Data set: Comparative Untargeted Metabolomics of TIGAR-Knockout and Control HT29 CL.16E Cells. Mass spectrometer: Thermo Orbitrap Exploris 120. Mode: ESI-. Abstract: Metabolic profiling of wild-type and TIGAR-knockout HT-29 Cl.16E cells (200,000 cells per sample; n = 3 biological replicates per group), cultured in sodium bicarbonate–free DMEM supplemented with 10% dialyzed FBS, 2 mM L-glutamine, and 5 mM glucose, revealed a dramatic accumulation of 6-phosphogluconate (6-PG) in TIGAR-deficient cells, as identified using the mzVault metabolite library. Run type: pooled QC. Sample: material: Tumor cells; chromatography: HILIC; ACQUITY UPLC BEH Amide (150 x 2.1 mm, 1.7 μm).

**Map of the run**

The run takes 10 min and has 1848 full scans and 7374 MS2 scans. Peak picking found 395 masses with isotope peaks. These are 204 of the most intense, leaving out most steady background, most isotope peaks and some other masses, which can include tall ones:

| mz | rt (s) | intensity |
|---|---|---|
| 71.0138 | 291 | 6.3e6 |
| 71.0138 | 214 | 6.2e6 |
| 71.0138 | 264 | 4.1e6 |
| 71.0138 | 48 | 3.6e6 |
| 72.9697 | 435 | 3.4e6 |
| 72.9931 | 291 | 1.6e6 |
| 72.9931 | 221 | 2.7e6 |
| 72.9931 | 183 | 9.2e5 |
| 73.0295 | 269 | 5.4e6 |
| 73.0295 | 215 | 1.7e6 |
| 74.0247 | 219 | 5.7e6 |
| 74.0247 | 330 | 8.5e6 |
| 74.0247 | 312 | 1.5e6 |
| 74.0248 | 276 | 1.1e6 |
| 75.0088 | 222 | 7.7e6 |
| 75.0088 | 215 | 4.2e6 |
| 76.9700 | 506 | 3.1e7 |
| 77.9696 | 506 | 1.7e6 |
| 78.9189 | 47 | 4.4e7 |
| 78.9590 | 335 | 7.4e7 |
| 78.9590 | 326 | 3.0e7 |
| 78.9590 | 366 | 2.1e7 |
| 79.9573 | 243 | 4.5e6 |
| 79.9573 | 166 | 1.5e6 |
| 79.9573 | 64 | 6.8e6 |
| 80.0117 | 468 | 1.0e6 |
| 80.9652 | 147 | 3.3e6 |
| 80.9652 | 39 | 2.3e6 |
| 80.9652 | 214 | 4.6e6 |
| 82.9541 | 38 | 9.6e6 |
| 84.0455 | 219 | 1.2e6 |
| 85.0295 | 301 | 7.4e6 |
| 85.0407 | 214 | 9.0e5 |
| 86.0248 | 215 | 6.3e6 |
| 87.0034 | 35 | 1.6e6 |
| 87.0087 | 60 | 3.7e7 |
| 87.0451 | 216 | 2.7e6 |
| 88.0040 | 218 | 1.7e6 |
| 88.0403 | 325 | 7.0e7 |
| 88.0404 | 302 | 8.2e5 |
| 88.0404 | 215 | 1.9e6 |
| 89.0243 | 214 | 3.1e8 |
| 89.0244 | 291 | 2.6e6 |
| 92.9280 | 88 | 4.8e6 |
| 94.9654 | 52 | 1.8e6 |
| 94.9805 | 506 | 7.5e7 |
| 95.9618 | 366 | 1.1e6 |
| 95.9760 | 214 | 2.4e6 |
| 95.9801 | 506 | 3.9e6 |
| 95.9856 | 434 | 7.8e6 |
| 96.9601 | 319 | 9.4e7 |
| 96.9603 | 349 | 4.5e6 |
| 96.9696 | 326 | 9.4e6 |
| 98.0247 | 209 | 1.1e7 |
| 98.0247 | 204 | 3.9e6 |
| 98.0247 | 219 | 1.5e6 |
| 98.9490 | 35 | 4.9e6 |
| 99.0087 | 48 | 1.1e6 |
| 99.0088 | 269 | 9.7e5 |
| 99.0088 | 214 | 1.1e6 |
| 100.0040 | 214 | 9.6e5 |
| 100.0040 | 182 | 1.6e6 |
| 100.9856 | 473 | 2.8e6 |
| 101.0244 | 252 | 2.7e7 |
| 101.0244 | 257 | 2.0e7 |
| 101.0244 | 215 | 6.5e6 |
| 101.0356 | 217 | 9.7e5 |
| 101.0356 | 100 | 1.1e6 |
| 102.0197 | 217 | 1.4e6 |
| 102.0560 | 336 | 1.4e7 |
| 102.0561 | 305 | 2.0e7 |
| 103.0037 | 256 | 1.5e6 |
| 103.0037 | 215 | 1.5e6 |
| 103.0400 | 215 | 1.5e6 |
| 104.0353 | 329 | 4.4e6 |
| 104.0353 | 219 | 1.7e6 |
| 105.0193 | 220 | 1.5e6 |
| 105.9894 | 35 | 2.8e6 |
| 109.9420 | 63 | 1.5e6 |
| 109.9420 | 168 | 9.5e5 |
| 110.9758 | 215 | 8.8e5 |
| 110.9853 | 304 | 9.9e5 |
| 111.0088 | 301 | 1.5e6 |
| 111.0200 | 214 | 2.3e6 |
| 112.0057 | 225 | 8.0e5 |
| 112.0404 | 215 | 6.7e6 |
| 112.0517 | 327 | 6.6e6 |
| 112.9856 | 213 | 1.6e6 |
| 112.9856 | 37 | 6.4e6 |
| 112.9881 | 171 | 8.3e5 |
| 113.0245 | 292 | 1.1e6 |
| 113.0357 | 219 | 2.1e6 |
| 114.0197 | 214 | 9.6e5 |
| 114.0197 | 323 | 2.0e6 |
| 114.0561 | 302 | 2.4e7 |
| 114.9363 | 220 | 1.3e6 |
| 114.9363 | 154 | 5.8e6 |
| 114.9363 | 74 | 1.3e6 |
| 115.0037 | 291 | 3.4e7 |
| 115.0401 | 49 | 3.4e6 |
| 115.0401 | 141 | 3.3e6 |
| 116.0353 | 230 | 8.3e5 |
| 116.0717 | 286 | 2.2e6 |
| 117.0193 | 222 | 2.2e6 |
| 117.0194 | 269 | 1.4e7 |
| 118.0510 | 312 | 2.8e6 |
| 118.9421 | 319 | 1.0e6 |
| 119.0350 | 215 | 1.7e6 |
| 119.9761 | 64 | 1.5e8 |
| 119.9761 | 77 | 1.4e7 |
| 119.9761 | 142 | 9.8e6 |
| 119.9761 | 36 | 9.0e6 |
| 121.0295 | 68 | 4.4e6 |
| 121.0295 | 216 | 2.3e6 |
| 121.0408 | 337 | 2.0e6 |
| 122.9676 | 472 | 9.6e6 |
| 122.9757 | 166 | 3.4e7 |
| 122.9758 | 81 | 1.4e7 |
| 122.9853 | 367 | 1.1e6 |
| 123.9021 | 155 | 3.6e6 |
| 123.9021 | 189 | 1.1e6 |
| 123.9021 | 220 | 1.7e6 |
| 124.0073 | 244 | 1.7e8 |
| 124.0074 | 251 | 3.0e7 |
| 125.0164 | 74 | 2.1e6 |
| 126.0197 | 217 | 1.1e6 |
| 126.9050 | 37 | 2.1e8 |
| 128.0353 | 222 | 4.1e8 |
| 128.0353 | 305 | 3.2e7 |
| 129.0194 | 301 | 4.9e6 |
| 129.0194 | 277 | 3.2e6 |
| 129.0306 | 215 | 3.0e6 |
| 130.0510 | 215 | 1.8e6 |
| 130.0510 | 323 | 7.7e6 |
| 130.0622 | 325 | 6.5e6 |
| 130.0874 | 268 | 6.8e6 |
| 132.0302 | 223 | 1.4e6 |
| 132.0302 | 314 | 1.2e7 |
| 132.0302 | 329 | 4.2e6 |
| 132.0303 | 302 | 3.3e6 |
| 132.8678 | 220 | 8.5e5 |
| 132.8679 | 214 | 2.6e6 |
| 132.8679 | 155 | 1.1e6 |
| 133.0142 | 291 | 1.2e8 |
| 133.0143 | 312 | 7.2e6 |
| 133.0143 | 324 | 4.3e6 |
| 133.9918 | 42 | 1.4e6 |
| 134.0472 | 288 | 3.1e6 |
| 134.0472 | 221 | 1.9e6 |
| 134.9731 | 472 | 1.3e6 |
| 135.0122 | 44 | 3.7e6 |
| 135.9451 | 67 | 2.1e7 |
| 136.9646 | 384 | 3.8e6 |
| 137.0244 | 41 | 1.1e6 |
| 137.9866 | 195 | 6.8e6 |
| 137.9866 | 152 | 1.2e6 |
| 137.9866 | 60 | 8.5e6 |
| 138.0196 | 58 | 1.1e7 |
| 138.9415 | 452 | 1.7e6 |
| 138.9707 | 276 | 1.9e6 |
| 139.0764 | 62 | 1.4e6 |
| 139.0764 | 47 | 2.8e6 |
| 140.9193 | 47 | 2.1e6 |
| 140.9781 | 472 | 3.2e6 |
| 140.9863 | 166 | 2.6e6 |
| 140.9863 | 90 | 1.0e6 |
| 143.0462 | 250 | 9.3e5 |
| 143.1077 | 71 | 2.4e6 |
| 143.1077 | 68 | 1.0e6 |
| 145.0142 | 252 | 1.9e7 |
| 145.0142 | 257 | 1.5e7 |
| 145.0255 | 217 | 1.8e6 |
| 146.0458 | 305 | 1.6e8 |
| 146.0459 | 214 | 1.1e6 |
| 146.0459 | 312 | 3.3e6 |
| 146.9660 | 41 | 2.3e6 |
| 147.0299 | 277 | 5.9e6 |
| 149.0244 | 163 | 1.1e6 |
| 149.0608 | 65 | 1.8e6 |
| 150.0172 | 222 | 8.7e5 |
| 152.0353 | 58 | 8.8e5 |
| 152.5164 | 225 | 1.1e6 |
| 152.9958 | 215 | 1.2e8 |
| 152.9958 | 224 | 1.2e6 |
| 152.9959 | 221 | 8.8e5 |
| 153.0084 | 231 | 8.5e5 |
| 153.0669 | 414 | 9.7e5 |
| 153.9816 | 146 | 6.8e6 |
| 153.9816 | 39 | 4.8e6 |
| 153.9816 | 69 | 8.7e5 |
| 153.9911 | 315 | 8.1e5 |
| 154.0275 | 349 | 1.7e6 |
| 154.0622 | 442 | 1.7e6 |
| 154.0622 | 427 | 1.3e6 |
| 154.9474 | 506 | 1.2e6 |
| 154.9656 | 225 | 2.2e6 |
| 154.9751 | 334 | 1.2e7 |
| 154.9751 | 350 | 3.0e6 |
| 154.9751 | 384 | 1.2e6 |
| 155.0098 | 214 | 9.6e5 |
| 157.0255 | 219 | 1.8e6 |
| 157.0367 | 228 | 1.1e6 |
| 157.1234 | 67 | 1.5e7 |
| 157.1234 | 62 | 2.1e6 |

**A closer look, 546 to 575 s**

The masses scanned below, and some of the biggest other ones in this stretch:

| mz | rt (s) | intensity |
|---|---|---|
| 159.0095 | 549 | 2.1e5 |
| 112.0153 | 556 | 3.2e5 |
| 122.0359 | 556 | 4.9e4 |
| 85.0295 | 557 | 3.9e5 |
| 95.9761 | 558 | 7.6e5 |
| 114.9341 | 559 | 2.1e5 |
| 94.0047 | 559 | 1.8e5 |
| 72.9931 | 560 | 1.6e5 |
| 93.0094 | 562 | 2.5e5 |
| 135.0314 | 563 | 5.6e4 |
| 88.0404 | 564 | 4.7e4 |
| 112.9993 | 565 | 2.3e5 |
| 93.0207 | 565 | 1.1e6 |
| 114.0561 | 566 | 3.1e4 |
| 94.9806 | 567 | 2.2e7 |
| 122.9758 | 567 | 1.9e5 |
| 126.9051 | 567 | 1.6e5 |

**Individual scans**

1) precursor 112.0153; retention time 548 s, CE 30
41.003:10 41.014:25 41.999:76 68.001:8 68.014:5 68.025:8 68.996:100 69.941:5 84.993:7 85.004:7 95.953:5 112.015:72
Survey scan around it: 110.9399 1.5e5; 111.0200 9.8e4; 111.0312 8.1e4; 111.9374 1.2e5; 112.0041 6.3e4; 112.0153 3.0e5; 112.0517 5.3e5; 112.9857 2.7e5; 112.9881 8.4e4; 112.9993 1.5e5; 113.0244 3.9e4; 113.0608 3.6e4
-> C3H2N3O2-; most likely C3H3N3O2 as [M-H]-. No structure assigned. The spectrum may be mixed.
Possible structures for C3H3N3O2 [M-H]- (probability): 2H-1,2,4-triazine-3,5-dione, O=c1cn[nH]c(=O)[nH]1: 5% | 2-amino-1H-imidazole-4,5-dione, NC1=NC(=O)C(=O)N1: 5% | 1H-1,3,5-triazine-2,4-dione, O=c1nc[nH]c(=O)[nH]1: 5% | other: 85%
Assigned peaks: 41.003 C2HO- (CHN3O lost) | 41.999 CNO- (C2H2N2O lost) | 85.004 C2HN2O2- (HCN lost) | 112.015 C3H2N3O2- (precursor)

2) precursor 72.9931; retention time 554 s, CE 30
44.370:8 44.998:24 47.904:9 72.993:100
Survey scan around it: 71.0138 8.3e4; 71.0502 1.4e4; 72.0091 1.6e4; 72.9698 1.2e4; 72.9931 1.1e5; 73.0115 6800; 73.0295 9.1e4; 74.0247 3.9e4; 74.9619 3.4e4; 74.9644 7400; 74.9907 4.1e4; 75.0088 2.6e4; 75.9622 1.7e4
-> Composition C2HO3-; not identified further. May be an in-source fragment.
Assigned peaks: 44.998 CHO2- (CO lost) | 72.993 C2HO3- (precursor)

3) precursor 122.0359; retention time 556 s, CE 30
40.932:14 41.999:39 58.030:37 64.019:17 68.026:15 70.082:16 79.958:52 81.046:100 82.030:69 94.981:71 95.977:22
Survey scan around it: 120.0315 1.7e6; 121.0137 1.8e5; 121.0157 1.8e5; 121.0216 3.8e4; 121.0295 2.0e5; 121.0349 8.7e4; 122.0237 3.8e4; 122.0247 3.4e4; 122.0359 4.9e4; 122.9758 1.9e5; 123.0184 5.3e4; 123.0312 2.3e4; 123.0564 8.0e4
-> Small ions: 68.026 C2H2N3-, 64.019 C4H2N-, 58.030 C2H4NO-. The spectrum may be mixed.

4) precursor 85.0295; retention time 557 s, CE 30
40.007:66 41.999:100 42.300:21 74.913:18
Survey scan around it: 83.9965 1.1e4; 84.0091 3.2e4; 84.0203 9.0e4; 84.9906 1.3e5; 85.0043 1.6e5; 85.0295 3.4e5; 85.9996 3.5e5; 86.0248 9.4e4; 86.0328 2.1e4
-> Best ion formula, uncertain: C4H5O2-. Some main peaks are unassigned, so the spectrum may be mixed. The spectrum may be mixed.

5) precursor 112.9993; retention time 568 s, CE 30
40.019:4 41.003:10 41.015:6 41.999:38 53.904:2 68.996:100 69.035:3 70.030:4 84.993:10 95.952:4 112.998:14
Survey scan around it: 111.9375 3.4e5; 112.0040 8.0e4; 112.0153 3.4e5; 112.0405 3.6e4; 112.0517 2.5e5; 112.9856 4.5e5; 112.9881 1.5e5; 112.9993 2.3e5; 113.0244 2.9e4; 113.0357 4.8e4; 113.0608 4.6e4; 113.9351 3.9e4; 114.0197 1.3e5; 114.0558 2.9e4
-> C3HN2O3-; most likely C3H2N2O3 as [M-H]-. No structure assigned. The spectrum may be mixed.

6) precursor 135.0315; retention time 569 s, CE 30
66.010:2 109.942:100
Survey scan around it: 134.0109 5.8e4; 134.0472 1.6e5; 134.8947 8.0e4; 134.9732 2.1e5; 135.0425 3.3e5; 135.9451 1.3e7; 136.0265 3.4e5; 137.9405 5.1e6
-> Best ion formula, uncertain: C5H3N4O-. Some main peaks are unassigned, so the spectrum may be mixed. The spectrum may be mixed.

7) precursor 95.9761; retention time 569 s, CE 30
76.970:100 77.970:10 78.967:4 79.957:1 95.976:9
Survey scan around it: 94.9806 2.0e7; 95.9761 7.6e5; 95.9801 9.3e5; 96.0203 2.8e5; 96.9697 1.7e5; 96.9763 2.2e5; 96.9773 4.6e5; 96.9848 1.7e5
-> Likely inorganic or metal-containing ion. The spectrum may be mixed.

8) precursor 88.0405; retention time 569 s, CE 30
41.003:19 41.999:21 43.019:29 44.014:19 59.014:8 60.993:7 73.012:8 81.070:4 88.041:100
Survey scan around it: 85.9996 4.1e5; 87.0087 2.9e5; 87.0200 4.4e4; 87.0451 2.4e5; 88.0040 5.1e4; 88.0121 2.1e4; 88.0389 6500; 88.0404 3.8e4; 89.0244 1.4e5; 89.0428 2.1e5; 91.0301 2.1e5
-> Mass differences fit CH3NO to 43.019, C2H6O to 41.999. Small ions: 59.014 C2H3O2-, 43.019 C2H3O-, 41.003 C2HO-. The spectrum may be mixed.

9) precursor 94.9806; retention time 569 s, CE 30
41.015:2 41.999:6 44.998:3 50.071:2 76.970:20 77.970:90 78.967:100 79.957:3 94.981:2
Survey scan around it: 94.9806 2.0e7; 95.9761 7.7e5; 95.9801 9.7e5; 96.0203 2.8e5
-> Likely inorganic or metal-containing ion.

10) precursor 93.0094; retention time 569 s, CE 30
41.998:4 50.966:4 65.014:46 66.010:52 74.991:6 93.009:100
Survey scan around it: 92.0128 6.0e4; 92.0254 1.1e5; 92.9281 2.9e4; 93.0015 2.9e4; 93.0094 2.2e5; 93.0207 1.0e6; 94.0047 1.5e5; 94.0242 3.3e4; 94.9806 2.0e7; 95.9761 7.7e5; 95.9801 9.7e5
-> C4HN2O-; most likely C4H2N2O as [M-H]-. No structure assigned. The spectrum may be mixed.

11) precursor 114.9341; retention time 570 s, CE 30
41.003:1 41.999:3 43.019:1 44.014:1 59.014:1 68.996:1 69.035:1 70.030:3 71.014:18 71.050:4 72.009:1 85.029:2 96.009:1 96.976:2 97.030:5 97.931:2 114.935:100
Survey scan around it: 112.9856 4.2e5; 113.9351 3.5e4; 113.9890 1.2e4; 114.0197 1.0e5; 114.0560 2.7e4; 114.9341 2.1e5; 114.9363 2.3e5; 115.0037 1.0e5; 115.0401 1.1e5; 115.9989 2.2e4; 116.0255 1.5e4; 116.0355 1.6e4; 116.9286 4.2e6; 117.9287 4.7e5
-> No annotation. The spectrum may be mixed.

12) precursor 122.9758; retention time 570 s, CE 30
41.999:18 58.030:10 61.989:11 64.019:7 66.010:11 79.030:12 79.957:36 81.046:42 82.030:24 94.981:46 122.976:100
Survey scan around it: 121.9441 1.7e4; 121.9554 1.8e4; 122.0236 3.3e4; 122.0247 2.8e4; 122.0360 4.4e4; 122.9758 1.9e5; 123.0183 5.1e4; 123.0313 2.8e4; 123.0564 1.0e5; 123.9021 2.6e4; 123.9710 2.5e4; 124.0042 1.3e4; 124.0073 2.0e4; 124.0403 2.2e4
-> Composition C2H3O4S-; not identified further.

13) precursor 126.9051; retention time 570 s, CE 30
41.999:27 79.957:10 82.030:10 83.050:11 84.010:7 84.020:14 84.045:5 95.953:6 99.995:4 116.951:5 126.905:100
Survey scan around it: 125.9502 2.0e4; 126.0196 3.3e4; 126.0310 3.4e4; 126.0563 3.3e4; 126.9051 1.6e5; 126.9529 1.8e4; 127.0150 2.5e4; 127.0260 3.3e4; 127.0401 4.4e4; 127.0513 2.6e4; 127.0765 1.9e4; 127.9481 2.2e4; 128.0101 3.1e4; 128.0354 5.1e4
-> Unknown. The spectrum may be mixed.

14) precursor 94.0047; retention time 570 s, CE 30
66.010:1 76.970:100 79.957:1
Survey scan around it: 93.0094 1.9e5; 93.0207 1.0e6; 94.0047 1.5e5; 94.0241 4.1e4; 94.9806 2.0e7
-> Composition C3N3O-; not identified further. Another ion of the same compound would help confirm this. Some main peaks are unassigned, so the spectrum may be mixed.

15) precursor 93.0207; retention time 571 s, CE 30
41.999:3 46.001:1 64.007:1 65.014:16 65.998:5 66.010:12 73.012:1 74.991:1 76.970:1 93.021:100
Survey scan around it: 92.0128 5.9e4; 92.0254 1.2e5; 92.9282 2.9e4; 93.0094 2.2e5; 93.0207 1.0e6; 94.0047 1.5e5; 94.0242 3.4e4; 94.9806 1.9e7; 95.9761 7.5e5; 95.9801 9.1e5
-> C3HN4-; most likely C3H2N4 as [M-H]-. No structure assigned.

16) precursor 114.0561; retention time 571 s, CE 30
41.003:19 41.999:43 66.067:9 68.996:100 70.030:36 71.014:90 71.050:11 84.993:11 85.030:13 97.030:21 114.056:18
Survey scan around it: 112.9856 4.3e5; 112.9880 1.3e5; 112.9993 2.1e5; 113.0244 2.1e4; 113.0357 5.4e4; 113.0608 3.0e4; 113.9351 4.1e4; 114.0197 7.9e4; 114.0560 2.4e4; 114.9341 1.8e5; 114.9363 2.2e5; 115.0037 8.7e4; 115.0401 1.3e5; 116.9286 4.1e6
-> Composition C5H8NO2-; not identified further. The spectrum may be mixed.
Assigned peaks: 41.003 C2HO- (C3H7NO lost) | 41.999 CNO- (C4H8O lost) | 70.030 C3H4NO- (C2H4O lost) | 71.014 C3H3O2- (C2H5N lost) | 71.050 C4H7O- (HNCO lost) | 85.030 C4H5O2- (CH3N lost) | 97.030 C5H5O2- (NH3 lost) | 114.056 C5H8NO2- (precursor)

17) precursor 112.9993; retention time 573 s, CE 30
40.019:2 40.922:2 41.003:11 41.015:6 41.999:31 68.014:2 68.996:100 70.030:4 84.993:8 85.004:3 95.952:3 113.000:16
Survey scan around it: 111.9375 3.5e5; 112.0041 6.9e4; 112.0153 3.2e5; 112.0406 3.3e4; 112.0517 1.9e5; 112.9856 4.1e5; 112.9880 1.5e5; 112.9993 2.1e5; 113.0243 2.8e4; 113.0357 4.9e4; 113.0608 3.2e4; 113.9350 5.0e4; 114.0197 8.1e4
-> C3HN2O3-; most likely C3H2N2O3 as [M-H]-. No structure assigned. The spectrum may be mixed.

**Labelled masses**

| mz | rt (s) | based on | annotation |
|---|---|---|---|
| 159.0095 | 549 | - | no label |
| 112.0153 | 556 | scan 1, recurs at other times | probably C3H3N3O2 [M-H]- (the spectrum may be mixed) (perhaps background, or a peak's tail) |
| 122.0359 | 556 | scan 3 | no label |
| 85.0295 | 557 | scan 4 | tentatively C4H5O2- (the spectrum may be mixed) |
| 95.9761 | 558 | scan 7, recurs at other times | probably an inorganic or metal-containing ion (perhaps background, or a peak's tail) |
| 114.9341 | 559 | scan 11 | no label |
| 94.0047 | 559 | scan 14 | probably C3N3O- (the spectrum may be mixed) |
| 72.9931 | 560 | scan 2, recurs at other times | probably C2HO3- (perhaps background, or a peak's tail) |
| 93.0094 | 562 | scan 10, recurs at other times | probably C4H2N2O [M-H]- (the spectrum may be mixed) (perhaps background, or a peak's tail) |
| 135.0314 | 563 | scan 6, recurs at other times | tentatively C5H3N4O- (the spectrum may be mixed) (perhaps background, or a peak's tail) |
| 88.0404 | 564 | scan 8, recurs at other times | no label (perhaps background, or a peak's tail) |
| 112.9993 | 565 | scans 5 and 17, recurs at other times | probably C3H2N2O3 [M-H]- (the spectrum may be mixed) (perhaps background, or a peak's tail) |
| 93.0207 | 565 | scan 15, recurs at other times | probably C3H2N4 [M-H]- (perhaps background, or a peak's tail) |
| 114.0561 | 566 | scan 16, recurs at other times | C5H8NO2- (the spectrum may be mixed) (perhaps background, or a peak's tail) |
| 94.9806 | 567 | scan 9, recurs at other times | probably an inorganic or metal-containing ion (perhaps background, or a peak's tail) |
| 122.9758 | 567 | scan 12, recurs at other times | probably C2H3O4S- (perhaps background, or a peak's tail) |
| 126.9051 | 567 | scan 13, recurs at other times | no label (perhaps background, or a peak's tail) |